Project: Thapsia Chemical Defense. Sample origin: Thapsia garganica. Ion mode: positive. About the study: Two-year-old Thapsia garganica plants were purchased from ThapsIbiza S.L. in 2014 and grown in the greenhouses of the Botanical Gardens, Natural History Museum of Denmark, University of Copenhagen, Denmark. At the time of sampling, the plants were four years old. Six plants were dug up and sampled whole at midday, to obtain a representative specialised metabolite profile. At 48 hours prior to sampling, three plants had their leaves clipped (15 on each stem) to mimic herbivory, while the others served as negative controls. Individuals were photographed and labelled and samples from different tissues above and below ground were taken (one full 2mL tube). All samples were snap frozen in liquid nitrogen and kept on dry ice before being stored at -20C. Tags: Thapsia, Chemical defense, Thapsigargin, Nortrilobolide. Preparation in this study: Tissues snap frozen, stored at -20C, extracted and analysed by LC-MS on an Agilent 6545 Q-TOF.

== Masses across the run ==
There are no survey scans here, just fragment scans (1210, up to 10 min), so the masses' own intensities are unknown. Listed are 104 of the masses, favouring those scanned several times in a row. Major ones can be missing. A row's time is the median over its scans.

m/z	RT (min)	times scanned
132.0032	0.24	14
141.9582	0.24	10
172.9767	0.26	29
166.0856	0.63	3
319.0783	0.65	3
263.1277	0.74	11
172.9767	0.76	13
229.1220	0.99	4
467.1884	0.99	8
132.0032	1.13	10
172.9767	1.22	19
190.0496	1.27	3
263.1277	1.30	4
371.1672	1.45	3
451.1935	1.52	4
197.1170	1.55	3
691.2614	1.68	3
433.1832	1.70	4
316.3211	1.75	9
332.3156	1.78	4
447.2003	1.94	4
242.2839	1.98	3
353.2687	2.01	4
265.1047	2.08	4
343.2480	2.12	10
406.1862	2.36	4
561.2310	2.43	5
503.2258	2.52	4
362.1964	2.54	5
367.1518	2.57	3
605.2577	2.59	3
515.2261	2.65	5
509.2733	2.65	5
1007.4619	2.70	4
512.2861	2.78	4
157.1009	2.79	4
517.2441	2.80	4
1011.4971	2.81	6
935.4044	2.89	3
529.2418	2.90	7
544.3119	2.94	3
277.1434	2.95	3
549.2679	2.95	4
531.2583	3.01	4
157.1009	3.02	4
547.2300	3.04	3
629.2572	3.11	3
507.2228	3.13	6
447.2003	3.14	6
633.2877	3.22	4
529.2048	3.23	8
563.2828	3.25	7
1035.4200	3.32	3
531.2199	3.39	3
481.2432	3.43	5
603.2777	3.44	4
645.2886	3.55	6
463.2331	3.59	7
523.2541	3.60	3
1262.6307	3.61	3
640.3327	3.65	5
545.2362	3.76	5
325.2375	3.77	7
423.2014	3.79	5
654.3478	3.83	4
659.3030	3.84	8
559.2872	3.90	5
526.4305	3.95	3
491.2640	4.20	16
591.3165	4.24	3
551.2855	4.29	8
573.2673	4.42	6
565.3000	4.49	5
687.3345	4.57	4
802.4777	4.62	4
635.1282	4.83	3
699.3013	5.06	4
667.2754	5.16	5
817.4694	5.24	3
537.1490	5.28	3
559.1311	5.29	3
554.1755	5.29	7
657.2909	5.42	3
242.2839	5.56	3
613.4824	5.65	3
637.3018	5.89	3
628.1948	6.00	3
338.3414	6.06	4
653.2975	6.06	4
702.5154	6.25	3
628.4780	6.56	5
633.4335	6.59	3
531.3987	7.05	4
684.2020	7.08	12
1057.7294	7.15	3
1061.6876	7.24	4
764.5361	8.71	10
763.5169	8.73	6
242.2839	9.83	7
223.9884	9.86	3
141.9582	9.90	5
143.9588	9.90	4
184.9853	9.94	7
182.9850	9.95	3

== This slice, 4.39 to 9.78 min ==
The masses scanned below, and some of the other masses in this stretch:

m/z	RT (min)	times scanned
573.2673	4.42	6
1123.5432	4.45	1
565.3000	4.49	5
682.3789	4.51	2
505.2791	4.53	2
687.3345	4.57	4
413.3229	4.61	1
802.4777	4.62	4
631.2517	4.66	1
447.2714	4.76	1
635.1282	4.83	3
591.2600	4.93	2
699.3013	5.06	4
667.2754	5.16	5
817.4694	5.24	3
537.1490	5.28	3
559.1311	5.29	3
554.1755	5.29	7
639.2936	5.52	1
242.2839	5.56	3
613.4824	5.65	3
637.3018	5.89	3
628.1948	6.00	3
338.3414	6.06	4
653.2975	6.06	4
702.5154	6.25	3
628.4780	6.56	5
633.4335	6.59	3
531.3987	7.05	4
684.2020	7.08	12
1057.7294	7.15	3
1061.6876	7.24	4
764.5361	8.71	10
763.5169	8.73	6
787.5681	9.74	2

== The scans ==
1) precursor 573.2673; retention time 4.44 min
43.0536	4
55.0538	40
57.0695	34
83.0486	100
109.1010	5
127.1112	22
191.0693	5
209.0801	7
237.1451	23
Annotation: Likely Neohelmanthicin B, CC=C(C)C(=O)OC(c1cc(OC)c2c(c1)OCO2)C(C)OC(=O)C(C)(O)C(C)OC(=O)CCCCCCC (C29H42O10, [M+Na]+).
Candidates for C29H42O10 [M+Na]+, with the chance of each:
- Neohelmanthicin B, CC=C(C)C(=O)OC(c1cc(OC)c2c(c1)OCO2)C(C)OC(=O)C(C)(O)C(C)OC(=O)CCCCCCC: 0.77
- not listed: 0.23
Fragment ions:
- 237.1451 C12H22NaO3+
- 209.0801 C11H13O4+
- 191.0693 C11H11O3+
- 127.1112 C8H15O+ from *C(=O)CCCCCCC
- 109.1010 C8H13+
- 83.0486 C5H7O+ from *C(=O)C(C)=CC
- 57.0695 C4H9+
- 55.0538 C4H7+
- 43.0536 C3H7+

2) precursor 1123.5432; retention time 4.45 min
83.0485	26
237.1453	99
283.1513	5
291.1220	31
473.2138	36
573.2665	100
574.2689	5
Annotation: Elutes with scan 1, and the two masses fit one molecule, C29H42O10, as [M+Na]+ there and [2M+Na]+ here. So this ion is probably C58H84NaO20+.
Fragment ions:
- 291.1220 C16H19O5+
- 237.1453 C12H22NaO3+
- 83.0485 C5H7O+

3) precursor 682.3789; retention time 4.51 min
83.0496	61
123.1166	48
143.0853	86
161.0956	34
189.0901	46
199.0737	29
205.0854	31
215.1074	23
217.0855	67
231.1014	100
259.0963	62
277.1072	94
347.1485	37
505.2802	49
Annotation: [M+NH4]+ of C35H52O12; a weak lead is CC=C(C)C(=O)OC1C(C)=C2C(C1OC(=O)CCCCCCC)C(C)(OC(C)=O)CC(OC(=O)C(C)CC)C1(O)C2OC(=O)C1(C)O or something close to it. Class: Carboxylic acids and derivatives.
Candidates for C35H52O12 [M+NH4]+, with the chance of each:
- CC=C(C)C(=O)OC1C(C)=C2C(C1OC(=O)CCCCCCC)C(C)(OC(C)=O)CC(OC(=O)C(C)CC)C1(O)C2OC(=O)C1(C)O: 0.06
- CC=C(C)C(=O)OC1C(C)=C2C(C1OC(=O)CCCC(C)CC)C(C)(OC(C)=O)CC(OC(=O)C(C)CC)C1(O)C2OC(=O)C1(C)O: 0.05
- not listed: 0.89
Fragment ions:
- 505.2802 C28H41O8+
- 347.1485 C19H23O6+
- 277.1072 C15H17O5+
- 259.0963 C15H15O4+
- 231.1014 C14H15O3+
- 217.0855 C13H13O3+
- 215.1074 C14H15O2+
- 205.0854 C12H13O3+
- 199.0737 C13H11O2+
- 189.0901 C12H13O2+
- 161.0956 C11H13O+
- 143.0853 C11H11+
- 123.1166 C9H15+
- 83.0496 C5H7O+

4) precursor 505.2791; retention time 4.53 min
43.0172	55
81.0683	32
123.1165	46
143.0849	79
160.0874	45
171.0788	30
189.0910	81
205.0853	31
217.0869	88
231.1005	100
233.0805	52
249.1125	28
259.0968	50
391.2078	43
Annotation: Best ion formula, uncertain: C28H41O8+.
Candidates for C28H40O8 [M+H]+, with the chance of each:
- C=CCCCc1cc(O)c(CC=C(C)CCC=C(C)C)c(OCC2COC(O)C(O)C2O)c1C(=O)O: 0.15
- not listed: 0.85
Fragment ions:
- 391.2078 C22H31O6+
- 259.0968 C15H15O4+
- 249.1125 C14H17O4+
- 233.0805 C13H13O4+
- 231.1005 C14H15O3+
- 217.0869 C13H13O3+
- 205.0853 C12H13O3+
- 189.0910 C12H13O2+
- 171.0788 C12H11O+
- 160.0874 C11H12O+•
- 143.0849 C11H11+
- 123.1165 C9H15+
- 43.0172 C2H3O+

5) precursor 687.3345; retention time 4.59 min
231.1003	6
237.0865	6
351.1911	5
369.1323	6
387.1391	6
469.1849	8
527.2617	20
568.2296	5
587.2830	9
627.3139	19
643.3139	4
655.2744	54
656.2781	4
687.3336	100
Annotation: Elutes with scan 3, and the two masses fit one molecule, C35H52O12, as [M+NH4]+ there and [M+Na]+ here. That would make the ion C35H52NaO12+.
Fragment ions:
- 687.3336 precursor
- 469.1849 C24H30NaO8+
- 387.1391 C19H24NaO7+
- 351.1911 C21H28NaO3+
- 237.0865 C14H14NaO2+

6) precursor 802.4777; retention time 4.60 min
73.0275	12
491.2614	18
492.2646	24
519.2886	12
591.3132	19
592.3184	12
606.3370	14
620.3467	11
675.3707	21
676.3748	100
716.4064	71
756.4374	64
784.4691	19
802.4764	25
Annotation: Losses from the precursor: H2O to 784.4691, C2H6O to 756.4374. Low-mass fragments fit 73.0275 C3H5O2+.

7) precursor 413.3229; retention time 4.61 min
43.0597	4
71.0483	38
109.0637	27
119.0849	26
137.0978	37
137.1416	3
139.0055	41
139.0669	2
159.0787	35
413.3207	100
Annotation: Ion C22H46NaO5+, likely [M+Na]+ of C22H46O5; structure open. A better scan would help confirm this.
Candidates for C22H46O5 [M+Na]+, with the chance of each:
- 2-[2-[2-(2-tetradecoxyethoxy)ethoxy]ethoxy]ethanol, CCCCCCCCCCCCCCOCCOCCOCCOCCO: 0.35
- not listed: 0.65
Fragment ions:
- 413.3207 precursor
- 119.0849 C9H11+
- 109.0637 C7H9O+
- 71.0483 C4H7O+

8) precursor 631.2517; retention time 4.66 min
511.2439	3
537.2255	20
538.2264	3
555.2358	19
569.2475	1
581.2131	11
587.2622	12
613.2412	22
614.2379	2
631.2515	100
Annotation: Ranked ion formulas (unconfirmed): C31H39N2O12+, score 0.11; C28H43N2O12S+, score 0.10. Losses from the precursor: H2O to 613.2412, CO2 to 587.2622.

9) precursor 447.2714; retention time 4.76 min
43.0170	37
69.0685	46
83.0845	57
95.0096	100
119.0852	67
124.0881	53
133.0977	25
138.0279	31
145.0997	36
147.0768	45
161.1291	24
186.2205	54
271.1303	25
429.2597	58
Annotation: Ranked ion formulas (unconfirmed): C24H40NaO6+, score 0.25. Losses from the precursor: H2O to 429.2597. Low-mass fragments fit 119.0852 C9H11+, 83.0845 C6H11+, 69.0685 C5H9+, 43.0170 C2H3O+.

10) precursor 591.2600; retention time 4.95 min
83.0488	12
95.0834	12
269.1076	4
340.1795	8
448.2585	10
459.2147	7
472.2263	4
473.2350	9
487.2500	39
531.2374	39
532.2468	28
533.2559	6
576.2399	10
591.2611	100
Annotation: Losses from the precursor: C2H4O2 to 531.2374, C5H8O4 to 459.2147.

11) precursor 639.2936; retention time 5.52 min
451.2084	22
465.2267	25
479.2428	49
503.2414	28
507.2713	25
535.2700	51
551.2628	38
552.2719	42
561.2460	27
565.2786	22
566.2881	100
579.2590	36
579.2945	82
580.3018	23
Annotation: Losses from the precursor: C6H6 to 561.2460.

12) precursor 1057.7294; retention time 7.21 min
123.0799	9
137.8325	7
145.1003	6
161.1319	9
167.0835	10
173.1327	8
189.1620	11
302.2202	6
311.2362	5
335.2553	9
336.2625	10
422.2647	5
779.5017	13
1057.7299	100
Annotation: Low-mass fragments fit 173.1327 C13H17+, 161.1319 C12H17+, 145.1003 C11H13+.

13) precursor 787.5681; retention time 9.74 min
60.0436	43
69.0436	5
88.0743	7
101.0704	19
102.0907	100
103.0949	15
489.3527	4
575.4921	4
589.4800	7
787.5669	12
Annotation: Low-mass fragments fit 101.0704 C4H9N2O+, 88.0743 C4H10NO+, 69.0436 C3H5N2+, 60.0436 C2H6NO+.

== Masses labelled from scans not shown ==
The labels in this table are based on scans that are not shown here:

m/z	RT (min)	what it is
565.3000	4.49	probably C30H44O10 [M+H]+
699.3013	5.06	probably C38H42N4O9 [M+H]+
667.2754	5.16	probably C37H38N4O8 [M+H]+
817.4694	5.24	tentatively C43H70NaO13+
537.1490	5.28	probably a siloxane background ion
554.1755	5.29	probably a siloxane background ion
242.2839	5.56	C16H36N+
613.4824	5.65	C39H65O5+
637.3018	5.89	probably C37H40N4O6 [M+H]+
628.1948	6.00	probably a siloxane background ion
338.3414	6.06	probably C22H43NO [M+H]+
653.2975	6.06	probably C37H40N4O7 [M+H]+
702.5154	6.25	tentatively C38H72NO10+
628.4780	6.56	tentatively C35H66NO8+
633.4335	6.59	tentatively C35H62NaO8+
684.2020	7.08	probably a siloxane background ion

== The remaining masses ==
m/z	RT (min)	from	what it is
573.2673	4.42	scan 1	likely Neohelmanthicin B, C29H42O10 [M+Na]+
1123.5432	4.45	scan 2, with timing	probably [2M+Na]+ of the molecule that gives 573.2673 (likely Neohelmanthicin B)
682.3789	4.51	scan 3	tentatively CC=C(C)C(=O)OC1C(C)=C2C(C1OC(=O)CCCCCCC)C(C)(OC(C)=O)CC(OC(=O)C(C)CC)C1(O)C2OC(=O)C1(C)O or an isomer, C35H52O12 [M+NH4]+
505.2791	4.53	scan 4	tentatively C28H41O8+
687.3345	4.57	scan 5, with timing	probably [M+Na]+ of the molecule that gives 682.3789 (C35H52O12)
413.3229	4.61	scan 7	probably C22H46O5 [M+Na]+
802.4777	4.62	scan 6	unassigned
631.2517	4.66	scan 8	unassigned
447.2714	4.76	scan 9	unassigned
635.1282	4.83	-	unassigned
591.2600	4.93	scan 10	unassigned
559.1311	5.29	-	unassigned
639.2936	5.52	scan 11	unassigned
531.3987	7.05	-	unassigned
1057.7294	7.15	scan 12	unassigned
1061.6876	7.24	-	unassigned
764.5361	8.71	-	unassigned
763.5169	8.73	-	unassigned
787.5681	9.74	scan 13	unassigned

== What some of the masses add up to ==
- At 4.42 min, 2 masses probably come from one molecule, likely Neohelmanthicin B (C29H42O10): 573.2673 [M+Na]+ and 1123.5432 [2M+Na]+.
- At 4.51 min, 2 masses probably come from one molecule, tentatively CC=C(C)C(=O)OC1C(C)=C2C(C1OC(=O)CCCCCCC)C(C)(OC(C)=O)CC(OC(=O)C(C)CC)C1(O)C2OC(=O)C1(C)O or an isomer (C35H52O12): 682.3789 [M+NH4]+ and 687.3345 [M+Na]+.